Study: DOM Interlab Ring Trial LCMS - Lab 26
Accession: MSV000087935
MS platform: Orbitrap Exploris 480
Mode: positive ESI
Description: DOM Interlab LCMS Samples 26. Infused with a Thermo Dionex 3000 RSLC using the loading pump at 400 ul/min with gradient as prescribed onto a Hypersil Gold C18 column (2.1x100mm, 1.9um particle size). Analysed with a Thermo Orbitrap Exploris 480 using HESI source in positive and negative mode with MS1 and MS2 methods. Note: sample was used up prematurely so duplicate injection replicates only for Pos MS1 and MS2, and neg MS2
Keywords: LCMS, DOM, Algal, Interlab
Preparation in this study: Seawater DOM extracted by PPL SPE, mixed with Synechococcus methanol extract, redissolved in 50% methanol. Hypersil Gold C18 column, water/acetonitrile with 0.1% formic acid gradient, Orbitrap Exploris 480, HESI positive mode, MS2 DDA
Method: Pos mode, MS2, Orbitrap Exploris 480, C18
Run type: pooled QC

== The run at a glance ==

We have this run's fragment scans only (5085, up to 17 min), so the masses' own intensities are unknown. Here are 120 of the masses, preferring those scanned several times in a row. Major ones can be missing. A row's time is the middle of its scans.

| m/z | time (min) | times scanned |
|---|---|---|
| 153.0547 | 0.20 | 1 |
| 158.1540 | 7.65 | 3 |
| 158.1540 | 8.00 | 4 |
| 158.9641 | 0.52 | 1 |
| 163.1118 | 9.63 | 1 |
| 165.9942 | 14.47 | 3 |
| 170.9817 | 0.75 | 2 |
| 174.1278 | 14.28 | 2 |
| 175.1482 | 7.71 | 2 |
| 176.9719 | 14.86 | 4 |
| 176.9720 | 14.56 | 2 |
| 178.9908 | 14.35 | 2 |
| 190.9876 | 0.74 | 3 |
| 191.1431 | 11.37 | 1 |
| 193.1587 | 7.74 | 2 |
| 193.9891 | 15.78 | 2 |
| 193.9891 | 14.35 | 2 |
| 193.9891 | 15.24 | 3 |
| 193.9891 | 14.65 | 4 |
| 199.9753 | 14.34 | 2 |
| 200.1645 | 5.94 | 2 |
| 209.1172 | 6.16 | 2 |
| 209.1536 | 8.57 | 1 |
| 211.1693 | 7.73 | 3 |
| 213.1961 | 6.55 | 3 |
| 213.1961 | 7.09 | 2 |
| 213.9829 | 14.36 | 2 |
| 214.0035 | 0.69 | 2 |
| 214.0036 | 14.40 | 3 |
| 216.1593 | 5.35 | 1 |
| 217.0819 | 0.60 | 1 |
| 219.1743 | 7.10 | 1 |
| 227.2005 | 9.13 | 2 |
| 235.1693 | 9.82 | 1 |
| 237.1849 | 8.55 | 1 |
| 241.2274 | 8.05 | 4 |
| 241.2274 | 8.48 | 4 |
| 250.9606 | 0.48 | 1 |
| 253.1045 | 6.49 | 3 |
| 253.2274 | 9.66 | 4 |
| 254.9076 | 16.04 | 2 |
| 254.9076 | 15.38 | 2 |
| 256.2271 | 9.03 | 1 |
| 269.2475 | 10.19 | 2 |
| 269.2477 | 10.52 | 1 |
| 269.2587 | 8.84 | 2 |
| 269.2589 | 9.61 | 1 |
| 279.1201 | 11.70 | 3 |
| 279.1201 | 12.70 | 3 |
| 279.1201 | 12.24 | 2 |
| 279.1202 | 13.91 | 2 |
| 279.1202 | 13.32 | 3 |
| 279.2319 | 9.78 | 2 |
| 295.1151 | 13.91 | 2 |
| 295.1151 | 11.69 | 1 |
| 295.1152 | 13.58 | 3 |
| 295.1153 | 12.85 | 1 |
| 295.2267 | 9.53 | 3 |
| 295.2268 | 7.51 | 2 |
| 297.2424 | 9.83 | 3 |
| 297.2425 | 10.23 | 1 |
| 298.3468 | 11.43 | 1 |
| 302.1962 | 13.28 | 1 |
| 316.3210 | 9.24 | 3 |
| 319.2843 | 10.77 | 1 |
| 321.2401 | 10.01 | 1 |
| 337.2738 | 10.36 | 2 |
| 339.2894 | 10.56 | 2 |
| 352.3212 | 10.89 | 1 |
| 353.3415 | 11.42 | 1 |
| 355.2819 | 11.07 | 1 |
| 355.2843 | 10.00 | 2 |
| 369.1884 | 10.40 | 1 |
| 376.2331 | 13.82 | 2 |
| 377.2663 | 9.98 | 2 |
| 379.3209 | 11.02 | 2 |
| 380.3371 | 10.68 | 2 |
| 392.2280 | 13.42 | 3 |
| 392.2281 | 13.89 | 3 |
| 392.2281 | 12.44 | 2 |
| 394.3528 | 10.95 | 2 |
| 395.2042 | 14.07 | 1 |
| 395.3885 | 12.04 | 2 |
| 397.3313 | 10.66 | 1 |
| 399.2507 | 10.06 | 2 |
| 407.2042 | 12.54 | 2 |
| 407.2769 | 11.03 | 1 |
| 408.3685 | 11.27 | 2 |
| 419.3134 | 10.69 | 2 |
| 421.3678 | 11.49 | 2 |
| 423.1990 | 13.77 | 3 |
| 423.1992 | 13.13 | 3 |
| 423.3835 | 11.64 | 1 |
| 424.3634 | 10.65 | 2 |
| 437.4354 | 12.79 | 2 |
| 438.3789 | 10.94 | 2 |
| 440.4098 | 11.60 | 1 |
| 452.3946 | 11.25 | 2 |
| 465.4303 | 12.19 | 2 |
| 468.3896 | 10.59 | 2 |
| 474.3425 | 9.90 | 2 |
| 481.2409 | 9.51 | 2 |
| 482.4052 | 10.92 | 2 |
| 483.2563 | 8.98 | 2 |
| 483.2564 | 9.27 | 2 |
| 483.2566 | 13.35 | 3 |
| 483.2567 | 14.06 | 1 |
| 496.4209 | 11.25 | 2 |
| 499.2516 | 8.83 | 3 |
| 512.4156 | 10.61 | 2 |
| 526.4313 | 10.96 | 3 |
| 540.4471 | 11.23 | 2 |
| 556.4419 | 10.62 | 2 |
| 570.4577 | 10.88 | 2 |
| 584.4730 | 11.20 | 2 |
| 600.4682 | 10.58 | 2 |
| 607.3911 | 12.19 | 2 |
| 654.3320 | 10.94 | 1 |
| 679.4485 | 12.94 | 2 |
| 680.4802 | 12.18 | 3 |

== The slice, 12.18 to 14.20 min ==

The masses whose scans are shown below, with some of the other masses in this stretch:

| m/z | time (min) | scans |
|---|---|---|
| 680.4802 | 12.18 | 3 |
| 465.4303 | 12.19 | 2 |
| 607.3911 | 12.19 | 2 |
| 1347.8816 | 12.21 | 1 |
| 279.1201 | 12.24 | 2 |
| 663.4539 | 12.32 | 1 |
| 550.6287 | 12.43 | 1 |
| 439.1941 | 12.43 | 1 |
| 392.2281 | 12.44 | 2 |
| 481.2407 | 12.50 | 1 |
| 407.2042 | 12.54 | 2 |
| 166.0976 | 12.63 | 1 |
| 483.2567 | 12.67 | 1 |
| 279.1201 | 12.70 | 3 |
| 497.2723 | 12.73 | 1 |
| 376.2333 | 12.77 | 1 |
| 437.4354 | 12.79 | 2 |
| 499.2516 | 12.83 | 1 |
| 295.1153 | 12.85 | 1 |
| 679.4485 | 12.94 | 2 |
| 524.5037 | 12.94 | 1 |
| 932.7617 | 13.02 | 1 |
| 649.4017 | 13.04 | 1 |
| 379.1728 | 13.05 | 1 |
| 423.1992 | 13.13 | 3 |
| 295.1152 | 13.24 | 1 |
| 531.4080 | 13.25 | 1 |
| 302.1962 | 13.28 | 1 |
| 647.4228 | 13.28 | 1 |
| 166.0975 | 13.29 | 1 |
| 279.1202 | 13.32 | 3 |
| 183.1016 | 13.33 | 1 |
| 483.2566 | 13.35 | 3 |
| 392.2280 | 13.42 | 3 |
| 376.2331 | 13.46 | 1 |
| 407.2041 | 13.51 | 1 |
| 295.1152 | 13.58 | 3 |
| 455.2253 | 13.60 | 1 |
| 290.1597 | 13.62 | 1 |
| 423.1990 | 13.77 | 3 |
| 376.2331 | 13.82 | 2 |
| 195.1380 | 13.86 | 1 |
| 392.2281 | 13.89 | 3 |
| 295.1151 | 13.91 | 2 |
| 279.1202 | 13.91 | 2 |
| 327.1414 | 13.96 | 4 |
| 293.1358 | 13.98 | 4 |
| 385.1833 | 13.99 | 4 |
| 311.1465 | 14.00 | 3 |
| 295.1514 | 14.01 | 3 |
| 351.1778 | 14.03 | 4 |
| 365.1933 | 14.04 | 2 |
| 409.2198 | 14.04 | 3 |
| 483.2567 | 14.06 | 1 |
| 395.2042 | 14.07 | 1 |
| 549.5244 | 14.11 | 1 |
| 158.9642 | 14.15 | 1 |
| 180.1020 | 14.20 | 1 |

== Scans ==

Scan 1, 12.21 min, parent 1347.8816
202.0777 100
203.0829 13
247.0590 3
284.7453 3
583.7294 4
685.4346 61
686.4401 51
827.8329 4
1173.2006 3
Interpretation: The ion is C84H126NaO8P2+. This ion alone may not settle the call.

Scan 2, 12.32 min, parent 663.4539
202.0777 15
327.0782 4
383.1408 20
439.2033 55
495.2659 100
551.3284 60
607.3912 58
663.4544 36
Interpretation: Neutral formula C42H63O4P ([M+H]+); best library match Tris(2,4-di-tert-butylphenyl)phosphate, SMILES CC(C)(C)c1ccc(OP(=O)(Oc2ccc(C(C)(C)C)cc2C(C)(C)C)Oc2ccc(C(C)(C)C)cc2C(C)(C)C)c(C(C)(C)C)c1.
Peak assignments:
m/z 663.4544 precursor
m/z 607.3912 C38H56O4P+ (loss of C4H8)
m/z 551.3284 C34H48O4P+ (loss of C8H16)
m/z 495.2659 C30H40O4P+ (loss of C12H24)
m/z 439.2033 C26H32O4P+
m/z 383.1408 C22H24O4P+

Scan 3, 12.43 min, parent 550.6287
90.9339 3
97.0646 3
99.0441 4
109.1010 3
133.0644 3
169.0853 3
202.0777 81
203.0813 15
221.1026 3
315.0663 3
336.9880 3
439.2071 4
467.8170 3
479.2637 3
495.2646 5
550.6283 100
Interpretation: Tentative composition C38H80N+.

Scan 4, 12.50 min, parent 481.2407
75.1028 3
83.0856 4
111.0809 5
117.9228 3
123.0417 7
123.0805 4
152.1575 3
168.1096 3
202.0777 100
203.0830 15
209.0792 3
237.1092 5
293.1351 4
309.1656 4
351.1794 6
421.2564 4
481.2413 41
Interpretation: Candidate ion formulas, none certain: C23H38NaO9+, score 0.64. The first would be C23H38O9 as [M+Na]+. Under C23H38NaO9+: fragments: 351.1794 C19H27O6+, 237.1092 C11H18NaO4+, 123.0417 C5H8NaO2+, 111.0809 C7H11O+, 83.0856 C6H11+.

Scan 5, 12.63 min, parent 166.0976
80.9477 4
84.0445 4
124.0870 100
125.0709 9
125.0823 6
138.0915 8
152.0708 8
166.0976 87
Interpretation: Likely formula C8H11N3O ([M+H]+, ion C8H12N3O+). (p = 0.99).
Possible structures for C8H11N3O [M+H]+ (probability):
8% N-(2,5-dimethylpyrimidin-4-yl)acetamide, CC(=O)Nc1nc(C)ncc1C (in silico)
6% N-(2,6-dimethylpyrimidin-4-yl)acetamide, CC(=O)Nc1cc(C)nc(C)n1 (in silico)
6% N-(4,6-dimethylpyrimidin-2-yl)acetamide, CC(=O)Nc1nc(C)cc(C)n1
80% something else
Peak assignments:
m/z 166.0976 precursor
m/z 125.0709 C6H9N2O+ (loss of C2H3N)
m/z 124.0870 C6H10N3+ (loss of C2H2O)
m/z 84.0445 C4H6NO+ (loss of C4H6N2)

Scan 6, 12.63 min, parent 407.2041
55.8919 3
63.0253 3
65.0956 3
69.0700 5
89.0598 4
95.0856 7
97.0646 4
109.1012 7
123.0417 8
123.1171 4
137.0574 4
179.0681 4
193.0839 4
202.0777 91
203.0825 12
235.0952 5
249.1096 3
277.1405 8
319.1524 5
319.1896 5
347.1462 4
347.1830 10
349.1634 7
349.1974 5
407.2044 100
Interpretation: Tentative composition C20H32NaO7+. This ion alone may not settle the call. (p = 0.83).
Peak assignments:
m/z 407.2044 precursor
m/z 347.1830 C18H28NaO5+ (loss of C2H4O2)
m/z 347.1462 C17H24NaO6+ (loss of C3H8O)
m/z 319.1896 C19H27O4+
m/z 319.1524 C16H24NaO5+ (loss of C4H8O2)
m/z 277.1405 C14H22NaO4+ (loss of C6H10O3)
m/z 193.0839 C9H14NaO3+
m/z 179.0681 C8H12NaO3+
m/z 137.0574 C6H10NaO2+
m/z 123.1171 C9H15+
m/z 123.0417 C5H8NaO2+
m/z 109.1012 C8H13+
m/z 95.0856 C7H11+
m/z 89.0598 C4H9O2+
m/z 69.0700 C5H9+

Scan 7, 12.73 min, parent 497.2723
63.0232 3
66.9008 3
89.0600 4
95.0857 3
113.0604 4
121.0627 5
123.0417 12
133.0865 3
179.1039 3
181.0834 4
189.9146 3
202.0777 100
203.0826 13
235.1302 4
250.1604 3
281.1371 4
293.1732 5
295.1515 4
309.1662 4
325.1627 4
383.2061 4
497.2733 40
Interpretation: Candidate ion formulas, none certain: C24H42NaO9+, score 0.25.

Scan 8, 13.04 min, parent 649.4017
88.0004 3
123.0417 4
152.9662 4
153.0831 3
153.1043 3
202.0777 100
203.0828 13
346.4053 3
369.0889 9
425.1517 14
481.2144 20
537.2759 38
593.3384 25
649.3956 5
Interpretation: Losses from the precursor: C4H8 to 593.3384. Candidate ion formulas, none certain: C40H58O5P+, score 0.55. The first would be C40H57O5P as [M+H]+. Under C40H58O5P+: assigned product ions: 593.3384 C36H50O5P+, 537.2759 C32H42O5P+, 481.2144 C28H34O5P+, 425.1517 C24H26O5P+, 369.0889 C20H18O5P+.

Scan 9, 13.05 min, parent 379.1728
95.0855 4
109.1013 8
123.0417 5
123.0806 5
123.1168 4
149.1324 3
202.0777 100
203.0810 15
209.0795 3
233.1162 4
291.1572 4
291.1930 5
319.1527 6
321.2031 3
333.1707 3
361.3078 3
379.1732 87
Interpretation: Tentative composition C18H28NaO7+. This ion alone may not settle the call. (p = 0.73).
Peak assignments:
m/z 379.1732 precursor
m/z 291.1930 C16H28NaO3+ (loss of C2O4)
m/z 291.1572 C15H24NaO4+ (loss of C3H4O3)
m/z 233.1162 C14H17O3+
m/z 123.0417 C5H8NaO2+
m/z 109.1013 C8H13+

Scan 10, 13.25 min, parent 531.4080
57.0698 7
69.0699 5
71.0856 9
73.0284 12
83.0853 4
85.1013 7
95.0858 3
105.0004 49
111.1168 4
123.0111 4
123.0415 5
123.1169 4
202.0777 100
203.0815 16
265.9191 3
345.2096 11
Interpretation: The ion is C30H59O5S+.

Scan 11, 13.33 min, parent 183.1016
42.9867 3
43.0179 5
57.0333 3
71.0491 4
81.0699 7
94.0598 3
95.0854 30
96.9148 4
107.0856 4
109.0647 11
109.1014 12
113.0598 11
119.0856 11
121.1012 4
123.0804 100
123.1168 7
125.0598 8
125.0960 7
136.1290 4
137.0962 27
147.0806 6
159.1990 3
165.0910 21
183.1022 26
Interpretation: Likely formula C10H14O3 ([M+H]+, ion C10H15O3+). (p = 0.84).
Peak assignments:
m/z 183.1022 precursor
m/z 165.0910 C10H13O2+ (loss of H2O)
m/z 147.0806 C10H11O+ (loss of 2 H2O)
m/z 137.0962 C9H13O+ (loss of CH2O2)
m/z 125.0960 C8H13O+ (loss of C2H2O2)
m/z 125.0598 C7H9O2+ (loss of C3H6O)
m/z 121.1012 C9H13+ (loss of CH2O3)
m/z 119.0856 C9H11+ (loss of CH2O2 + H2O)
m/z 113.0598 C6H9O2+ (loss of C4H6O)
m/z 109.1014 C8H13+ (loss of C2H2O3)
m/z 109.0647 C7H9O+ (loss of C3H6O2)
m/z 95.0854 C7H11+ (loss of C3H4O3)
m/z 81.0699 C6H9+ (loss of C4H6O3)
m/z 43.0179 C2H3O+ (loss of C8H12O2)

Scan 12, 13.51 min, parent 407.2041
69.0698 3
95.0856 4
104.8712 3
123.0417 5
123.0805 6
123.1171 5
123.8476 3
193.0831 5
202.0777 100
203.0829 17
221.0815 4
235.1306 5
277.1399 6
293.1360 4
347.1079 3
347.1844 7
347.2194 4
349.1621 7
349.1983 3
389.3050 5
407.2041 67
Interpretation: Tentative composition C20H32NaO7+. This ion alone may not settle the call. (p = 0.88).
Peak assignments:
m/z 407.2041 precursor
m/z 349.1621 C17H26NaO6+ (loss of C3H6O)
m/z 347.1844 C20H27O5+
m/z 235.1306 C12H20NaO3+ (loss of C8H12O4)
m/z 221.0815 C12H13O4+
m/z 193.0831 C9H14NaO3+
m/z 123.1171 C9H15+
m/z 123.0417 C5H8NaO2+

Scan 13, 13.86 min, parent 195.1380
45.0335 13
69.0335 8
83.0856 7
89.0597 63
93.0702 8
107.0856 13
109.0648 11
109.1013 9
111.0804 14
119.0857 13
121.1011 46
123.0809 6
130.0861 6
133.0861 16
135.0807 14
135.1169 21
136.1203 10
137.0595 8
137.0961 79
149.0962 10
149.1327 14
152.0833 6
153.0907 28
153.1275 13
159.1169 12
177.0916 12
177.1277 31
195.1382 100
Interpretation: Likely formula C12H18O2 ([M+H]+, ion C12H19O2+). (p = 0.85).
Peak assignments:
m/z 195.1382 precursor
m/z 177.1277 C12H17O+ (loss of H2O)
m/z 159.1169 C12H15+ (loss of 2 H2O)
m/z 153.1275 C10H17O+ (loss of C2H2O)
m/z 153.0907 C9H13O2+ (loss of C3H6)
m/z 149.1327 C11H17+ (loss of CH2O2)
m/z 149.0962 C10H13O+ (loss of C2H6O)
m/z 137.0961 C9H13O+ (loss of C3H6O)
m/z 137.0595 C8H9O2+ (loss of C4H10)
m/z 135.1169 C10H15+ (loss of C2H4O2)
m/z 135.0807 C9H11O+ (loss of C3H8O)
m/z 121.1011 C9H13+ (loss of C3H6O2)
m/z 119.0857 C9H11+ (loss of C3H8O2)
m/z 111.0804 C7H11O+ (loss of C5H8O)
m/z 109.1013 C8H13+ (loss of C4H6O2)
m/z 109.0648 C7H9O+ (loss of C5H10O)
m/z 107.0856 C8H11+ (loss of C4H8O2)
m/z 93.0702 C7H9+ (loss of C5H10O2)
m/z 83.0856 C6H11+ (loss of C6H8O2)
m/z 69.0335 C4H5O+ (loss of C8H14O)
m/z 45.0335 C2H5O+ (loss of C10H14O)

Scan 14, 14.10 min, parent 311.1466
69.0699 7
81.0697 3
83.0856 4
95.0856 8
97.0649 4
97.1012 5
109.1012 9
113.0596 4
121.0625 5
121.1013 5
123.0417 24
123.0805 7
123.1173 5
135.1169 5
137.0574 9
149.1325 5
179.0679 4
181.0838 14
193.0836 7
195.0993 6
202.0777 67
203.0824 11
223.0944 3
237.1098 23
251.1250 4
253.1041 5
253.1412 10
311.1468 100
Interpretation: Tentative composition C14H24NaO6+. (p = 0.65).
Peak assignments:
m/z 311.1468 precursor
m/z 253.1412 C12H22NaO4+ (loss of C2H2O2)
m/z 253.1041 C11H18NaO5+ (loss of C3H6O)
m/z 251.1250 C12H20NaO4+ (loss of C2H4O2)
m/z 237.1098 C11H18NaO4+ (loss of C3H6O2)
m/z 223.0944 C10H16NaO4+ (loss of C4H8O2)
m/z 195.0993 C9H16NaO3+ (loss of C5H8O3)
m/z 193.0836 C9H14NaO3+ (loss of C5H10O3)
m/z 181.0838 C8H14NaO3+ (loss of C6H10O3)
m/z 179.0679 C8H12NaO3+ (loss of C6H12O3)
m/z 149.1325 C11H17+ (loss of C3H7NaO6)
m/z 137.0574 C6H10NaO2+ (loss of C8H14O4)
m/z 135.1169 C10H15+ (loss of C4H9NaO6)
m/z 123.1173 C9H15+ (loss of C5H9NaO6)
m/z 123.0417 C5H8NaO2+ (loss of C9H16O4)
m/z 121.1013 C9H13+ (loss of C5H11NaO6)
m/z 121.0625 C6H10NaO+ (loss of C8H14O5)
m/z 113.0596 C6H9O2+ (loss of C8H15NaO4)
m/z 109.1012 C8H13+
m/z 97.1012 C7H13+
m/z 97.0649 C6H9O+
m/z 95.0856 C7H11+
m/z 83.0856 C6H11+
m/z 81.0697 C6H9+
m/z 69.0699 C5H9+

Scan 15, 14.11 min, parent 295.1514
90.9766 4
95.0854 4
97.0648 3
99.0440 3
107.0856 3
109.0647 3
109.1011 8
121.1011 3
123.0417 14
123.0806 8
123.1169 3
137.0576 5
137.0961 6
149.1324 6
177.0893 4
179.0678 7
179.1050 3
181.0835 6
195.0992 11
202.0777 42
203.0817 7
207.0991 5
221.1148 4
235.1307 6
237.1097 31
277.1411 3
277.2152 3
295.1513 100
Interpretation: Probably not a sample metabolite as such: magnesium adduct ion, MgC16H24O2Na+. (p = 0.56)

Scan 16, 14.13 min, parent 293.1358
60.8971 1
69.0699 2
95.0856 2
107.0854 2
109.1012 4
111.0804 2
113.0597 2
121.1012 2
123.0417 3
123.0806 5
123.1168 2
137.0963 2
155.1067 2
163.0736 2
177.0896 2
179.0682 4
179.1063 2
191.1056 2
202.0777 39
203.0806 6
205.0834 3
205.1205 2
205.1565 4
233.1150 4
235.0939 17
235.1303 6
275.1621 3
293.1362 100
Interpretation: Tentative composition C14H22NaO5+. The call may need more than this one scan.

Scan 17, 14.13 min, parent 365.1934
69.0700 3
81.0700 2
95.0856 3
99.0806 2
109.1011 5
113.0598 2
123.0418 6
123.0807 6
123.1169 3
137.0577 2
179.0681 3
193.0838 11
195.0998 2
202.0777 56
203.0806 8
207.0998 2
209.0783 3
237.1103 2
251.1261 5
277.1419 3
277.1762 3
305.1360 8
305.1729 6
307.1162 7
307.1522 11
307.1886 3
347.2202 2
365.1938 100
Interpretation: Tentative composition C18H30NaO6+. May be an in-source fragment.

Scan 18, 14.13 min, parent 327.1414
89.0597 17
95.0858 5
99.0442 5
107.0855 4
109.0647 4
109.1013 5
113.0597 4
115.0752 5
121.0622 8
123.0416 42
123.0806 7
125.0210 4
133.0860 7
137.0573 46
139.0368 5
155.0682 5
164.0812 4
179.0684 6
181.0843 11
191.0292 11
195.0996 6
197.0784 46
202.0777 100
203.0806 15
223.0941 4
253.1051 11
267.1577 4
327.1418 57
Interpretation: Tentative composition C14H24NaO7+. (p = 0.59).
Peak assignments:
m/z 327.1418 precursor
m/z 253.1051 C11H18NaO5+ (loss of C3H6O2)
m/z 223.0941 C10H16NaO4+ (loss of C4H8O3)
m/z 197.0784 C8H14NaO4+ (loss of C6H10O3)
m/z 195.0996 C9H16NaO3+ (loss of C5H8O4)
m/z 181.0843 C8H14NaO3+ (loss of C6H10O4)
m/z 179.0684 C8H12NaO3+ (loss of C6H12O4)
m/z 155.0682 C6H12NaO3+ (loss of C8H12O4)
m/z 139.0368 C5H8NaO3+ (loss of C9H16O4)
m/z 137.0573 C6H10NaO2+ (loss of C8H14O5)
m/z 133.0860 C6H13O3+ (loss of C8H11NaO4)
m/z 125.0210 C4H6NaO3+
m/z 123.0416 C5H8NaO2+
m/z 121.0622 C6H10NaO+
m/z 115.0752 C6H11O2+
m/z 113.0597 C6H9O2+
m/z 109.1013 C8H13+
m/z 109.0647 C7H9O+
m/z 107.0855 C8H11+
m/z 99.0442 C5H7O2+
m/z 95.0858 C7H11+
m/z 89.0597 C4H9O2+

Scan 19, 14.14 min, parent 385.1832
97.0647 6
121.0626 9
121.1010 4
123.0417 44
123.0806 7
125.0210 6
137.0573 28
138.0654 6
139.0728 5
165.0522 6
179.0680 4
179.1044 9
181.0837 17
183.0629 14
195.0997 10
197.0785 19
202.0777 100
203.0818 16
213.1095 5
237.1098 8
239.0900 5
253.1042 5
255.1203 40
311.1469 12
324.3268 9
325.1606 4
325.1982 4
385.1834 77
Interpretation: Tentative composition C17H30NaO8+. (p = 0.59).
Peak assignments:
m/z 385.1834 precursor
m/z 311.1469 C14H24NaO6+ (loss of C3H6O2)
m/z 255.1203 C11H20NaO5+ (loss of C6H10O3)
m/z 253.1042 C11H18NaO5+ (loss of C6H12O3)
m/z 237.1098 C11H18NaO4+ (loss of C6H12O4)
m/z 213.1095 C9H18NaO4+ (loss of C8H12O4)
m/z 197.0785 C8H14NaO4+ (loss of C9H16O4)
m/z 195.0997 C9H16NaO3+ (loss of C8H14O5)
m/z 183.0629 C7H12NaO4+
m/z 181.0837 C8H14NaO3+
m/z 179.1044 C9H16NaO2+
m/z 165.0522 C7H10NaO3+
m/z 139.0728 C6H12NaO2+
m/z 137.0573 C6H10NaO2+
m/z 125.0210 C4H6NaO3+
m/z 123.0417 C5H8NaO2+
m/z 121.1010 C9H13+
m/z 121.0626 C6H10NaO+
m/z 97.0647 C6H9O+

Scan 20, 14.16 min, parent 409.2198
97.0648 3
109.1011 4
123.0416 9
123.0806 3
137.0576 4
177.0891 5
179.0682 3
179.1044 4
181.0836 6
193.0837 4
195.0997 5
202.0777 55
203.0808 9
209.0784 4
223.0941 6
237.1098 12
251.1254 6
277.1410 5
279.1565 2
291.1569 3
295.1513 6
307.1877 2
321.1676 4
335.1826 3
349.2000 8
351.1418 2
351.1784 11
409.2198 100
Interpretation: Likely formula C20H34O7 ([M+Na]+, ion C20H34NaO7+). (p = 0.86).
Peak assignments:
m/z 409.2198 precursor
m/z 351.1784 C17H28NaO6+ (loss of C3H6O)
m/z 351.1418 C16H24NaO7+ (loss of C4H10)
m/z 349.2000 C20H29O5+
m/z 335.1826 C17H28NaO5+ (loss of C3H6O2)
m/z 321.1676 C16H26NaO5+ (loss of C4H8O2)
m/z 307.1877 C16H28NaO4+ (loss of C4H6O3)
m/z 295.1513 C14H24NaO5+ (loss of C6H10O2)
m/z 291.1569 C15H24NaO4+ (loss of C5H10O3)
m/z 279.1565 C14H24NaO4+ (loss of C6H10O3)
m/z 277.1410 C14H22NaO4+ (loss of C6H12O3)
m/z 251.1254 C12H20NaO4+ (loss of C8H14O3)
m/z 237.1098 C11H18NaO4+ (loss of C9H16O3)
m/z 223.0941 C10H16NaO4+ (loss of C10H18O3)
m/z 209.0784 C9H14NaO4+
m/z 195.0997 C9H16NaO3+
m/z 193.0837 C9H14NaO3+
m/z 181.0836 C8H14NaO3+
m/z 179.1044 C9H16NaO2+
m/z 179.0682 C8H12NaO3+
m/z 177.0891 C9H14NaO2+
m/z 137.0576 C6H10NaO2+
m/z 123.0416 C5H8NaO2+
m/z 109.1011 C8H13+
m/z 97.0648 C6H9O+

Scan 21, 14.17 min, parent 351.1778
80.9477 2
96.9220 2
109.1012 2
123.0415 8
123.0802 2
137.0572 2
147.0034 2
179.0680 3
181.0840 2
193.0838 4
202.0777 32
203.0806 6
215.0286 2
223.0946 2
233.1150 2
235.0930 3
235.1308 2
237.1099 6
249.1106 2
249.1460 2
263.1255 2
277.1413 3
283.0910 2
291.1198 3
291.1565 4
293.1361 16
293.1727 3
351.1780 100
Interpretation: Tentative composition C17H28NaO6+. (p = 0.51).
Peak assignments:
m/z 351.1780 precursor
m/z 293.1727 C15H26NaO4+ (loss of C2H2O2)
m/z 293.1361 C14H22NaO5+ (loss of C3H6O)
m/z 291.1565 C15H24NaO4+ (loss of C2H4O2)
m/z 291.1198 C14H20NaO5+ (loss of C3H8O)
m/z 277.1413 C14H22NaO4+ (loss of C3H6O2)
m/z 263.1255 C13H20NaO4+ (loss of C4H8O2)
m/z 249.1460 C13H22NaO3+ (loss of C4H6O3)
m/z 249.1106 C12H18NaO4+ (loss of C5H10O2)
m/z 237.1099 C11H18NaO4+ (loss of C6H10O2)
m/z 235.1308 C12H20NaO3+ (loss of C5H8O3)
m/z 233.1150 C12H18NaO3+ (loss of C5H10O3)
m/z 223.0946 C10H16NaO4+ (loss of C7H12O2)
m/z 193.0838 C9H14NaO3+ (loss of C8H14O3)
m/z 181.0840 C8H14NaO3+ (loss of C9H14O3)
m/z 179.0680 C8H12NaO3+ (loss of C9H16O3)
m/z 137.0572 C6H10NaO2+
m/z 123.0415 C5H8NaO2+
m/z 109.1012 C8H13+

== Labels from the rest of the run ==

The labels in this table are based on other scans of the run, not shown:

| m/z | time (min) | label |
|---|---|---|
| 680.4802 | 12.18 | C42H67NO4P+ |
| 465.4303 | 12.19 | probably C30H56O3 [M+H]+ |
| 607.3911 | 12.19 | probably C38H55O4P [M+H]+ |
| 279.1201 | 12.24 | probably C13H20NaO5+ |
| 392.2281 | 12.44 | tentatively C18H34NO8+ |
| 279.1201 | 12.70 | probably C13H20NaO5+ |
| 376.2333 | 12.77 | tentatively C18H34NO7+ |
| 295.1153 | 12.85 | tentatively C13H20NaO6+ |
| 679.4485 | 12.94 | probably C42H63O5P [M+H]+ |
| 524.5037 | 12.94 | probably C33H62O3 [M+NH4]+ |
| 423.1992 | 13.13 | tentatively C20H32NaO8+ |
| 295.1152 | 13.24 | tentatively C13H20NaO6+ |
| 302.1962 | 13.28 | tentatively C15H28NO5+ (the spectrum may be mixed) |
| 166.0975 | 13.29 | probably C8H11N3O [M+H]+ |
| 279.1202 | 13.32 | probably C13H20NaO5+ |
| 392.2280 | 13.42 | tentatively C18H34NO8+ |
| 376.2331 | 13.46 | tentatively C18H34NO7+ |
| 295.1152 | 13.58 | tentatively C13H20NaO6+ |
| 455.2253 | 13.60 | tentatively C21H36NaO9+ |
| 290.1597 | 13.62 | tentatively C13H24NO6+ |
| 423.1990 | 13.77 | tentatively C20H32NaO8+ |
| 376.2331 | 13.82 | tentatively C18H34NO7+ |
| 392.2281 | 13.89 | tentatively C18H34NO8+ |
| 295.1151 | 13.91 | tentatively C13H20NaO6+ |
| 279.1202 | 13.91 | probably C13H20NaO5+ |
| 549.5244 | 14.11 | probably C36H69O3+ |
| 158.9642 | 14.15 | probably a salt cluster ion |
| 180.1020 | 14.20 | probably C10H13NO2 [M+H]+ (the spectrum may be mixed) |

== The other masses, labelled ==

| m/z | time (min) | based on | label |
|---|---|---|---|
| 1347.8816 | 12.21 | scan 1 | probably C84H126NaO8P2+ |
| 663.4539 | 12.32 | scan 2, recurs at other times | putatively Tris(2,4-di-tert-butylphenyl)phosphate, C42H63O4P [M+H]+, usually a lab contaminant (perhaps background, or a peak's tail) |
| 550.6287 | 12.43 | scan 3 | tentatively C38H80N+ |
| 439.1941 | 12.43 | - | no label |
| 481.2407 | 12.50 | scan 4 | no label |
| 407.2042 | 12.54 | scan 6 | tentatively C20H32NaO7+ |
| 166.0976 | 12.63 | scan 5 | probably C8H11N3O [M+H]+ |
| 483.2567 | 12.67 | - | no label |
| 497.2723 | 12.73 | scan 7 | no label |
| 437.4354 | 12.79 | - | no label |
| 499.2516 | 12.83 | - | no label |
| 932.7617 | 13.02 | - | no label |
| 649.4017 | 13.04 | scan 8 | no label |
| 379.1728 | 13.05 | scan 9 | tentatively C18H28NaO7+ |
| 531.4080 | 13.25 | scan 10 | probably C30H59O5S+ |
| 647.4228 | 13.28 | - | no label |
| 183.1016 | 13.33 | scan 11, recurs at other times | probably C10H14O3 [M+H]+ (perhaps background, or a peak's tail) |
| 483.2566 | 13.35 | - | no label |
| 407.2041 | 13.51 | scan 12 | tentatively C20H32NaO7+ |
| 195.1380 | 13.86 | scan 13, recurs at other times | probably C12H18O2 [M+H]+ (perhaps background, or a peak's tail) |
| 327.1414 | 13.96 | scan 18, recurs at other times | tentatively C14H24NaO7+ (perhaps background, or a peak's tail) |
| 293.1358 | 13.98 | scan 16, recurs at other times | tentatively C14H22NaO5+ (perhaps background, or a peak's tail) |
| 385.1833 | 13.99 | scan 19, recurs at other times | tentatively C17H30NaO8+ (perhaps background, or a peak's tail) |
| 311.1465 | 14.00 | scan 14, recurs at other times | tentatively C14H24NaO6+ (perhaps background, or a peak's tail) |
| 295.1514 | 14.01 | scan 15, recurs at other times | probably a magnesium adduct ion (perhaps background, or a peak's tail) |
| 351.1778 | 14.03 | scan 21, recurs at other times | tentatively C17H28NaO6+ (perhaps background, or a peak's tail) |
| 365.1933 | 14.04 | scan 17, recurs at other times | tentatively C18H30NaO6+ (perhaps background, or a peak's tail) |
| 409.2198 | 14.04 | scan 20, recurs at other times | probably C20H34O7 [M+Na]+ (perhaps background, or a peak's tail) |
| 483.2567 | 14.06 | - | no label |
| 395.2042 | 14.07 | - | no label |